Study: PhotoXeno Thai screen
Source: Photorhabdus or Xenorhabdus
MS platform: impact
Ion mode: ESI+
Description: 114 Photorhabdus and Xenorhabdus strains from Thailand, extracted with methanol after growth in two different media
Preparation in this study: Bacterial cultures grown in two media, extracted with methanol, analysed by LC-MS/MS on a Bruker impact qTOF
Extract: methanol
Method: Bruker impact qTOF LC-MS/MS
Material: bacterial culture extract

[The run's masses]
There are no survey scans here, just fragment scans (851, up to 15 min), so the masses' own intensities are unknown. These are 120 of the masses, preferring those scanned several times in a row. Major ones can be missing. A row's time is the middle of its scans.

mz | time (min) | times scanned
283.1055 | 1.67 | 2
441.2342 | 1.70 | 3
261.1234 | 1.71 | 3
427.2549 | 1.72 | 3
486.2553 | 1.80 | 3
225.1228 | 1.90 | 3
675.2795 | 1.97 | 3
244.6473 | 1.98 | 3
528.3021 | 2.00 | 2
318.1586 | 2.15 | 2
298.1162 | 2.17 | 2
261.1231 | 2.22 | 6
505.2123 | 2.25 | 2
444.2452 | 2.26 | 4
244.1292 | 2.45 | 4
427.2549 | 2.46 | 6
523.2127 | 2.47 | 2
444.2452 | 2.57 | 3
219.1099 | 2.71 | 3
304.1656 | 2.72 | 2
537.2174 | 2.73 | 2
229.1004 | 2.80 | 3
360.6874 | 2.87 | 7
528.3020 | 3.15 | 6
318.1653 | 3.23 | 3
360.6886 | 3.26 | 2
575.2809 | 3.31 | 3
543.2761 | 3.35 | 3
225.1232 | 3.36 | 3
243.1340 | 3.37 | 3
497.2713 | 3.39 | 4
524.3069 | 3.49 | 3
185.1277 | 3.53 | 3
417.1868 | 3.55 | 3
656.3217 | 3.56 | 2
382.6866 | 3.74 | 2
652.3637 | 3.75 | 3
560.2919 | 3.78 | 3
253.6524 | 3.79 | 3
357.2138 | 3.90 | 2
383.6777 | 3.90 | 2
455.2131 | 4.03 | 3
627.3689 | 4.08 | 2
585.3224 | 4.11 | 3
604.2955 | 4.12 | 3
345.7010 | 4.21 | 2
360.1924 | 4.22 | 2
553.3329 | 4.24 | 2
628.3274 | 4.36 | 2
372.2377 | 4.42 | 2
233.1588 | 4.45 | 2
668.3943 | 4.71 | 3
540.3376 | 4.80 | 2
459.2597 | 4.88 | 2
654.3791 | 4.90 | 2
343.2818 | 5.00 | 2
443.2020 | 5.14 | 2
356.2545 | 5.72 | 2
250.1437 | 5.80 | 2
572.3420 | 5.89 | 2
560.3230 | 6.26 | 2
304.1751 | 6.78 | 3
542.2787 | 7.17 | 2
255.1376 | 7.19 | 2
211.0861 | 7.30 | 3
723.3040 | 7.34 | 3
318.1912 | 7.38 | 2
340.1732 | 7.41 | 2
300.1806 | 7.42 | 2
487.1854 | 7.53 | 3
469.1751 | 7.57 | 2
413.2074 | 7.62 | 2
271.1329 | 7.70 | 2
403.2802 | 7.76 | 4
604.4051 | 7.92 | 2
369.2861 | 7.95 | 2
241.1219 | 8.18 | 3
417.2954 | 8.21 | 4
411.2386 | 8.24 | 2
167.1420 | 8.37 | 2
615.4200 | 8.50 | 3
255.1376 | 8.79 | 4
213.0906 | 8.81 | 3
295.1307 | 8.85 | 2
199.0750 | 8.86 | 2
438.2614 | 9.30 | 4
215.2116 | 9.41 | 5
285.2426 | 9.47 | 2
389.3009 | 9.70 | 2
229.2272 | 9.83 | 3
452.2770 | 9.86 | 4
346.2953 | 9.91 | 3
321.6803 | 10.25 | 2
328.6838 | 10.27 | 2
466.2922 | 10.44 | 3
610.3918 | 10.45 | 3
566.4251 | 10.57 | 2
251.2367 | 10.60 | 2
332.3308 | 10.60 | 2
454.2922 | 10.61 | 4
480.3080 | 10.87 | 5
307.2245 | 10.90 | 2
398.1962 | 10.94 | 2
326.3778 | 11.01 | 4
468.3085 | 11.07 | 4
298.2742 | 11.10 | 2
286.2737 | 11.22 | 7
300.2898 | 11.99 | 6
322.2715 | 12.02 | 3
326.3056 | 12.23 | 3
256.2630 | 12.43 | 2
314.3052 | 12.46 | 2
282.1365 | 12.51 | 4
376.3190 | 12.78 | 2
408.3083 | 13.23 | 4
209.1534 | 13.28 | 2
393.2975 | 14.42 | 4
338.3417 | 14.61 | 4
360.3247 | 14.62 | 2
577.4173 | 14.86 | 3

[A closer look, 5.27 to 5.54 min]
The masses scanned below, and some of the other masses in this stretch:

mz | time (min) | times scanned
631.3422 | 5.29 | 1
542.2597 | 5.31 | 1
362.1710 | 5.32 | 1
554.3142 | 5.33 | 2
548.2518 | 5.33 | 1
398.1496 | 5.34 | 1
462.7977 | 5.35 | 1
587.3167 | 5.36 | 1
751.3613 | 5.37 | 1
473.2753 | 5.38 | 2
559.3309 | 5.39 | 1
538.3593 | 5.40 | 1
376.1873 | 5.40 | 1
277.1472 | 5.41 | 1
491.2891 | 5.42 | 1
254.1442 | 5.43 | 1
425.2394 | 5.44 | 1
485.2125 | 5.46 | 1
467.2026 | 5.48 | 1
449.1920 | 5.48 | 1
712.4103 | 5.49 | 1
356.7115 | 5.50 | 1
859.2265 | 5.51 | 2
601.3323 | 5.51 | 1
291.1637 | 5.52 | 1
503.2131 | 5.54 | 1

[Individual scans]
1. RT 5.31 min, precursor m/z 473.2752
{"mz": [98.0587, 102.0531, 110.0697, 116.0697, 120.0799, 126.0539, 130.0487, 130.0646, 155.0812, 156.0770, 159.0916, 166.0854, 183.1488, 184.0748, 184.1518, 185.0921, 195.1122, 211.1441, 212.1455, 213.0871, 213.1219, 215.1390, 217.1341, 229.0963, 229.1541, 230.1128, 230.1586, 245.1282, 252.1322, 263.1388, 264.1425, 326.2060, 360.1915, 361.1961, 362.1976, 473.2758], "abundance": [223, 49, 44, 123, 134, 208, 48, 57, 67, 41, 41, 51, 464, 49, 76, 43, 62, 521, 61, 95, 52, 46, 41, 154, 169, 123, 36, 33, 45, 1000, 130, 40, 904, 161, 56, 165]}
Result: Likely formula C25H36N4O5 ([M+H]+, ion C25H37N4O5+). Likely class: Polypeptides.
Fragment ions:
- 98.0587: C5H8NO+
- 102.0531: C4H8NO2+
- 110.0697: C5H8N3+
- 116.0697: C5H10NO2+
- 126.0539: C6H8NO2+
- 130.0487: C5H8NO3+
- 130.0646: C9H8N+
- 155.0812: C7H11N2O2+
- 159.0916: C10H11N2+
- 166.0854: C9H12NO2+
- 183.1488: C10H19N2O+
- 184.0748: C12H10NO+
- 185.0921: C8H13N2O3+
- 195.1122: C10H15N2O2+
- 213.1219: C10H17N2O3+
- 217.1341: C13H17N2O+
- 229.0963: C13H13N2O2+
- 229.1541: C11H21N2O3+
- 230.1128: C9H16N3O4+
- 252.1322: C12H18N3O3+
- 473.2758: C25H37N4O5+ (precursor)
Possible structures for C25H36N4O5 [M+H]+ (probability):
- 0.06 CCC(C)C(N)C(=O)N1CCCC1C(=O)N1CCCC1C(=O)NC(Cc1ccccc1)C(=O)O (in silico)
- 0.05 CC(C)CC(N)C(=O)N1CCCC1C(=O)N1CCCC1C(=O)NC(Cc1ccccc1)C(=O)O (in silico)
- 0.89 something else

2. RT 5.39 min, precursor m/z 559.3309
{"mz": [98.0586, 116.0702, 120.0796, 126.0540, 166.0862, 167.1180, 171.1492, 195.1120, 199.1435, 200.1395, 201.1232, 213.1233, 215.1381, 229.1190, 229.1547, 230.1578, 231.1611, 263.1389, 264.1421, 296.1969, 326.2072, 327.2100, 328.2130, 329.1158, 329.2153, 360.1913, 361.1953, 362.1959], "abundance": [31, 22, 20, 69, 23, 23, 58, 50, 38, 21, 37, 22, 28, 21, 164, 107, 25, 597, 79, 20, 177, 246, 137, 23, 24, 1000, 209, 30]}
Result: Tentative composition C29H44N5O6+. The selected precursor is its M+1 isotope peak.

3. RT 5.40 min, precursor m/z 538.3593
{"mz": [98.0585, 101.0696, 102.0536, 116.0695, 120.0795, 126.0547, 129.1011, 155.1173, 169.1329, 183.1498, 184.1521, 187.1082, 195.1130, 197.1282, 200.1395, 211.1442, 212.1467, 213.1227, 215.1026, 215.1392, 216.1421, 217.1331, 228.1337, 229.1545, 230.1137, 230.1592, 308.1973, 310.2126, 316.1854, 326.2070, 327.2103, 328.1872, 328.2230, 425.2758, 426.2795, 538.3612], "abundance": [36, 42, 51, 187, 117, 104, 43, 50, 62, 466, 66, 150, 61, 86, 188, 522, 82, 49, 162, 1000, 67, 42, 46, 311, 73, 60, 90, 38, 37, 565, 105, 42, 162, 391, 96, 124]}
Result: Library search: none. No confident formula. Low-mass fragments fit 116.0695 C5H10NO2+, 102.0536 C4H8NO2+.

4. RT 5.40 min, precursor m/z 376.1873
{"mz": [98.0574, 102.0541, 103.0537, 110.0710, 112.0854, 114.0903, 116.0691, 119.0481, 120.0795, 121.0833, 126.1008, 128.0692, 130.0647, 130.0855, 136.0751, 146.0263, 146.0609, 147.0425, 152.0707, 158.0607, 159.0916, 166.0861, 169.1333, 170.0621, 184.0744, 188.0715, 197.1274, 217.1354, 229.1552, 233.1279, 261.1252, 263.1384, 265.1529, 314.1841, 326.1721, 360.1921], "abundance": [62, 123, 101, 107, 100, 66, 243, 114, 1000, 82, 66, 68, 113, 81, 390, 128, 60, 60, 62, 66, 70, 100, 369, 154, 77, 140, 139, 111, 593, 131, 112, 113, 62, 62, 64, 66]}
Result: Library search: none. Candidate ion formulas, none certain: C16H30N3O5S+, score 0.10. Low-mass fragments fit 116.0691 C5H10NO2+, 102.0541 C4H8NO2+.

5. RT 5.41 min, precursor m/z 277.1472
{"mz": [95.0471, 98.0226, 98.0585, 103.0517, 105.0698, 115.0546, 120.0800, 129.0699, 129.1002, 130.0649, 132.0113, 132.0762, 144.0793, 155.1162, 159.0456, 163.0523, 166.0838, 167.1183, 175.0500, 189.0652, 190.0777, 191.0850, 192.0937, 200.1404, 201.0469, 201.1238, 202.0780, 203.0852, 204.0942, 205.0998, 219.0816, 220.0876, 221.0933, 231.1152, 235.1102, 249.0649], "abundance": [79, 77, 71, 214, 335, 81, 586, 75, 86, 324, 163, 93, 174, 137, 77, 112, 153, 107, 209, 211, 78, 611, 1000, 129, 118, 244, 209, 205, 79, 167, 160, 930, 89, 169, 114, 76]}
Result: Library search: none. No confident formula.

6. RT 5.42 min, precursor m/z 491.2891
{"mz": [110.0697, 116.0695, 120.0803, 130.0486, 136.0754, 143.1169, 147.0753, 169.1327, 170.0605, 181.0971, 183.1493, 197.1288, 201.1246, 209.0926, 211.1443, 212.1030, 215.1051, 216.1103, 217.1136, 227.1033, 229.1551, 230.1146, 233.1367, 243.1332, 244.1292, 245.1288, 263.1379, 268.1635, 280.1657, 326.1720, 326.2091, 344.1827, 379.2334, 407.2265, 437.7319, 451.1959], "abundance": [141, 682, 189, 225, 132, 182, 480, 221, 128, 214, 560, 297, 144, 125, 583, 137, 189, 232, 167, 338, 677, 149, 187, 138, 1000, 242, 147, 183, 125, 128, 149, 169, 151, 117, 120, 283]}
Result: Tentative composition C25H39N4O6+. Another ion of the same compound would help confirm this.
Fragment ions:
- 110.0697: C5H8N3+
- 116.0695: C5H10NO2+
- 130.0486: C5H8NO3+
- 136.0754: C8H10NO+
- 143.1169: C7H15N2O+
- 147.0753: C5H11N2O3+
- 169.1327: C9H17N2O+
- 170.0605: C11H8NO+
- 181.0971: C9H13N2O2+
- 183.1493: C10H19N2O+
- 215.1051: C14H15O2+
- 216.1103: C12H14N3O+
- 230.1146: C14H16NO2+
- 243.1332: C11H19N2O4+
- 268.1635: C13H22N3O3+
- 326.2091: C21H28NO2+

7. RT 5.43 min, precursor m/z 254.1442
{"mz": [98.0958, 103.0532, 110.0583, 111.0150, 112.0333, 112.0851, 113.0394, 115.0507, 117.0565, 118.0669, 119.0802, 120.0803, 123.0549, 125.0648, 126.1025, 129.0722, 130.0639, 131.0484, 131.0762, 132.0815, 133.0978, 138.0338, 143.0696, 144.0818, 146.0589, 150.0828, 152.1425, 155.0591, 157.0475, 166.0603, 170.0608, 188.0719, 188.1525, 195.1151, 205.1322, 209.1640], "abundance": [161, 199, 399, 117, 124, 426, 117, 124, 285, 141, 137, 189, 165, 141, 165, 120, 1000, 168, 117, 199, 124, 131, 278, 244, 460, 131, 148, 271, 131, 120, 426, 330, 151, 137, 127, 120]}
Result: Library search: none. No confident formula. Low-mass fragments fit 98.0958 C6H12N+.

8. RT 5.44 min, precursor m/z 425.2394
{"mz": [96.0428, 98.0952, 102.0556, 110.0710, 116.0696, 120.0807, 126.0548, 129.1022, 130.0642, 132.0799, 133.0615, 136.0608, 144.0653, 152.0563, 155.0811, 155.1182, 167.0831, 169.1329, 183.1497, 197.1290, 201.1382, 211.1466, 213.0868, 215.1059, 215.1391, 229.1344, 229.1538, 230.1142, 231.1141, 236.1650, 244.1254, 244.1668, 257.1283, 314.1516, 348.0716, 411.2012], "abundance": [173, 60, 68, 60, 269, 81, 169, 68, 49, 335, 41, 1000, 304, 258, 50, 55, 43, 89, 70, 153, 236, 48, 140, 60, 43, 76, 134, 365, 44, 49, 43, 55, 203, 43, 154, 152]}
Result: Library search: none. Candidate ion formulas, none certain: C25H33N2O4+, score 0.16. Low-mass fragments fit 116.0696 C5H10NO2+, 102.0556 C4H8NO2+, 98.0952 C6H12N+.

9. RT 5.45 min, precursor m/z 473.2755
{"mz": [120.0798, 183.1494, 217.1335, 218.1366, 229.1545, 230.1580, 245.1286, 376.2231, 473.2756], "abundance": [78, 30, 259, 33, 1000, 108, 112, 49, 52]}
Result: Likely formula C25H36N4O5 ([M+H]+, ion C25H37N4O5+). Likely class: Polypeptides.
Fragment ions:
- 217.1335: C13H17N2O+
- 473.2756: C25H37N4O5+ (precursor)
Possible structures for C25H36N4O5 [M+H]+ (probability):
- 0.19 CCC(C)C(NC(=O)C1CCCN1C(=O)C(Cc1ccccc1)NC(=O)C1CCCN1)C(=O)O (in silico)
- 0.03 CC(C)CC(NC(=O)C1CCCN1C(=O)C(Cc1ccccc1)NC(=O)C1CCCN1)C(=O)O (in silico)
- 0.78 something else

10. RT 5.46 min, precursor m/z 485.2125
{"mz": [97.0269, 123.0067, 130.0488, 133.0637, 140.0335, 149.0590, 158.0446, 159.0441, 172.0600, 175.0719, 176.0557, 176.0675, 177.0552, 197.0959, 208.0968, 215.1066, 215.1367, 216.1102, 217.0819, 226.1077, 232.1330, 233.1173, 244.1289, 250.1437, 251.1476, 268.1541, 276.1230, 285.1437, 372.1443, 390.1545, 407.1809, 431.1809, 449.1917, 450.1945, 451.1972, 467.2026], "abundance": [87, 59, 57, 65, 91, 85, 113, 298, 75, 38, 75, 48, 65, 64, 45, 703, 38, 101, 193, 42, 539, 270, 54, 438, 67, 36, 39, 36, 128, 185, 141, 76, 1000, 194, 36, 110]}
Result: Likely formula C22H32N2O10 ([M+H]+, ion C22H33N2O10+). Likely class: Carboxylic acids and derivatives.
Fragment ions:
- 97.0269: C5H5O2+
- 130.0488: C5H8NO3+
- 133.0637: C9H9O+
- 140.0335: C6H6NO3+
- 149.0590: C9H9O2+
- 158.0446: C6H8NO4+
- 159.0441: C10H7O2+
- 172.0600: C7H10NO4+
- 176.0557: C6H10NO5+
- 176.0675: C10H10NO2+
- 177.0552: C10H9O3+
- 197.0959: C14H13O+
- 208.0968: C11H14NO3+
- 215.1066: C14H15O2+
- 226.1077: C11H16NO4+
- 232.1330: C14H18NO2+
- 233.1173: C14H17O3+
- 250.1437: C14H20NO3+
- 372.1443: C20H22NO6+
- 390.1545: C20H24NO7+
- 407.1809: C20H27N2O7+
- 431.1809: C22H27N2O7+
- 449.1917: C22H29N2O8+
- 467.2026: C22H31N2O9+
Possible structures for C22H32N2O10 [M+H]+ (probability):
- 0.18 CC(=O)NC(CC(=O)O)C(O)C(O)C(=O)NC(CC(C)C)C(O)Cc1cccc(O)c1C(=O)O (in silico)
- 0.82 something else

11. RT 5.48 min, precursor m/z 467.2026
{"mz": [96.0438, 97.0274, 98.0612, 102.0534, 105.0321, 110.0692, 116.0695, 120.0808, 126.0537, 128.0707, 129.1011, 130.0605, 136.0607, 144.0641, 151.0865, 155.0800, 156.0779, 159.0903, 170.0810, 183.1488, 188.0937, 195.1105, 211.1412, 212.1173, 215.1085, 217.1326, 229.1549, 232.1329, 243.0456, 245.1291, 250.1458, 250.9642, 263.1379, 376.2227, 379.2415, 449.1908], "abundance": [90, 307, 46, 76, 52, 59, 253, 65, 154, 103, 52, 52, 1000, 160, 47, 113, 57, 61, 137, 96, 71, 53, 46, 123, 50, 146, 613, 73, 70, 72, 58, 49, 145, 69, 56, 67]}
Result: Tentative composition C22H31N2O9+. Another ion of the same compound would help confirm this.
Fragment ions:
- 96.0438: C5H6NO+
- 97.0274: C5H5O2+
- 102.0534: C4H8NO2+
- 105.0321: C7H5O+
- 116.0695: C5H10NO2+
- 126.0537: C6H8NO2+
- 128.0707: C6H10NO2+
- 129.1011: C6H13N2O+
- 136.0607: C4H10NO4+
- 144.0641: C6H10NO3+
- 151.0865: C8H11N2O+
- 155.0800: C7H11N2O2+
- 156.0779: C11H10N+
- 159.0903: C10H11N2+
- 170.0810: C8H12NO3+
- 183.1488: C10H19N2O+
- 195.1105: C10H15N2O2+
- 211.1412: C11H19N2O2+
- 217.1326: C13H17N2O+
- 232.1329: C14H18NO2+
- 449.1908: C22H29N2O8+

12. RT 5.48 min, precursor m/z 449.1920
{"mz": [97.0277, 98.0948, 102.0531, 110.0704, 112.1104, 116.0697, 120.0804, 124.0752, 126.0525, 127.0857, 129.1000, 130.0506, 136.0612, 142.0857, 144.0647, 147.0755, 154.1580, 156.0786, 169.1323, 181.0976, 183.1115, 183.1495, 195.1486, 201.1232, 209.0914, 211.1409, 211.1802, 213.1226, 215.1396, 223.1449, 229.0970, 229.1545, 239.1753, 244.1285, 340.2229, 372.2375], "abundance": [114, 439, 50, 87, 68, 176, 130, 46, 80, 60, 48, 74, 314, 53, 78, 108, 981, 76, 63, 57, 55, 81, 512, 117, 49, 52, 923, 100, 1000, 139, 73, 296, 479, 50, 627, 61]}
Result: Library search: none. No confident formula. Low-mass fragments fit 154.1580 C10H20N+, 116.0697 C5H10NO2+, 112.1104 C7H14N+, 102.0531 C4H8NO2+, 98.0948 C6H12N+.

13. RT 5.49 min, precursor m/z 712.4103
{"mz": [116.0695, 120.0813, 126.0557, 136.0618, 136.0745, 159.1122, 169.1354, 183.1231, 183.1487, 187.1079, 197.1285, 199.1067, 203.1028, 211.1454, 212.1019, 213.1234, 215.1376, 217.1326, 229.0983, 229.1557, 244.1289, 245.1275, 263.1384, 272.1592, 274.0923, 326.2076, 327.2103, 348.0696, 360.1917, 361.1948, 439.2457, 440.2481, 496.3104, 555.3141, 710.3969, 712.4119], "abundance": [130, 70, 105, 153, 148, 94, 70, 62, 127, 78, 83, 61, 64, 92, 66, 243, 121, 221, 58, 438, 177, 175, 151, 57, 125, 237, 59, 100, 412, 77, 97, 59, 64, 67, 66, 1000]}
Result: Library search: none. No confident formula. Low-mass fragments fit 126.0557 C6H8NO2+, 116.0695 C5H10NO2+.

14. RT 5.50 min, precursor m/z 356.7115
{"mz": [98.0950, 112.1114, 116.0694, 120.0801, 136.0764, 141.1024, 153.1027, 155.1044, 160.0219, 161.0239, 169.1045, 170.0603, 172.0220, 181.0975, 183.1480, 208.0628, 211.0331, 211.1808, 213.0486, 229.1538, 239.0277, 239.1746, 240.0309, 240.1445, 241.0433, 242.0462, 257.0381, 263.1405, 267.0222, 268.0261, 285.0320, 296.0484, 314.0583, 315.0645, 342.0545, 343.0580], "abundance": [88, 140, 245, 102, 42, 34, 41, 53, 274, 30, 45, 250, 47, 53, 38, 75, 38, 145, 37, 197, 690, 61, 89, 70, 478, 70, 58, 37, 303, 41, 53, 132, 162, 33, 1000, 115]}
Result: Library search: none. No confident formula. Low-mass fragments fit 116.0694 C5H10NO2+, 112.1114 C7H14N+, 98.0950 C6H12N+.

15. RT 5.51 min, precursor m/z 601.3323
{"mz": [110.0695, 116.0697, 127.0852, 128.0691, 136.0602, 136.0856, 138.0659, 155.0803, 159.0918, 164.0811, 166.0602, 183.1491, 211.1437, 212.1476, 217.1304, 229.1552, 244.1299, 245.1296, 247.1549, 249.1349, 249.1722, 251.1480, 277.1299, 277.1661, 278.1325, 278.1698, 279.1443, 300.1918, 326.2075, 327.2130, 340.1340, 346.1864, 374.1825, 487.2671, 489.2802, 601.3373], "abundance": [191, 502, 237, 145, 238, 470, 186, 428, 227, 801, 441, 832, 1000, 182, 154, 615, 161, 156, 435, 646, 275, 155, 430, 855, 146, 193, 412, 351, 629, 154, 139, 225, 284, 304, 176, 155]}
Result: Likely formula C30H44N6O7 ([M+H]+, ion C30H45N6O7+). Likely class: Polypeptides. This scan alone may not settle the call.
Fragment ions:
- 110.0695: C5H8N3+
- 116.0697: C5H10NO2+
- 127.0852: C6H11N2O+
- 128.0691: C6H10NO2+
- 136.0856: C7H10N3+
- 138.0659: C6H8N3O+
- 155.0803: C7H11N2O2+
- 159.0918: C10H11N2+
- 164.0811: C8H10N3O+
- 166.0602: C7H8N3O2+
- 183.1491: C10H19N2O+
- 211.1437: C11H19N2O2+
- 245.1296: C19H17+
- 374.1825: C18H24N5O4+

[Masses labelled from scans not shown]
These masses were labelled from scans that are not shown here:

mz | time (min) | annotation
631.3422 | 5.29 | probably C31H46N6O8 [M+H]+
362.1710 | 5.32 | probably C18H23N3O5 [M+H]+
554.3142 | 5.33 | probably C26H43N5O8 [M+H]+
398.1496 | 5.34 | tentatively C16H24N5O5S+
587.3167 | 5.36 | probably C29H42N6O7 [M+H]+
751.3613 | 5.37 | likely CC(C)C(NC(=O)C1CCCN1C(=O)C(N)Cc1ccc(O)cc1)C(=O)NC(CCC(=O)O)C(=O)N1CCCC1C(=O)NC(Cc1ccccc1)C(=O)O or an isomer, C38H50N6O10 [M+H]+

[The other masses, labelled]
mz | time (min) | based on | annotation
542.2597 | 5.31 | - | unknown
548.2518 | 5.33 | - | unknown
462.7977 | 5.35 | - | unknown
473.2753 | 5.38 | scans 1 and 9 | probably C25H36N4O5 [M+H]+
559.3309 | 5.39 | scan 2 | perhaps an isotope peak of C29H44N5O6+
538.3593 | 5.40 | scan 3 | unknown
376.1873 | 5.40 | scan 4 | unknown
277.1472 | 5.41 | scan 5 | unknown
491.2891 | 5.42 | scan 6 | tentatively C25H39N4O6+
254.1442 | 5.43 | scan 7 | unknown
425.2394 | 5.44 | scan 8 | unknown
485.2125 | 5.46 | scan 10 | probably C22H32N2O10 [M+H]+
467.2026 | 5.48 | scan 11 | tentatively C22H31N2O9+
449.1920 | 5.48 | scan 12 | unknown
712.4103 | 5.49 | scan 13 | unknown
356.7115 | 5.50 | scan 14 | unknown
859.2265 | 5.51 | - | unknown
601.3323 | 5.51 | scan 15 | probably C30H44N6O7 [M+H]+
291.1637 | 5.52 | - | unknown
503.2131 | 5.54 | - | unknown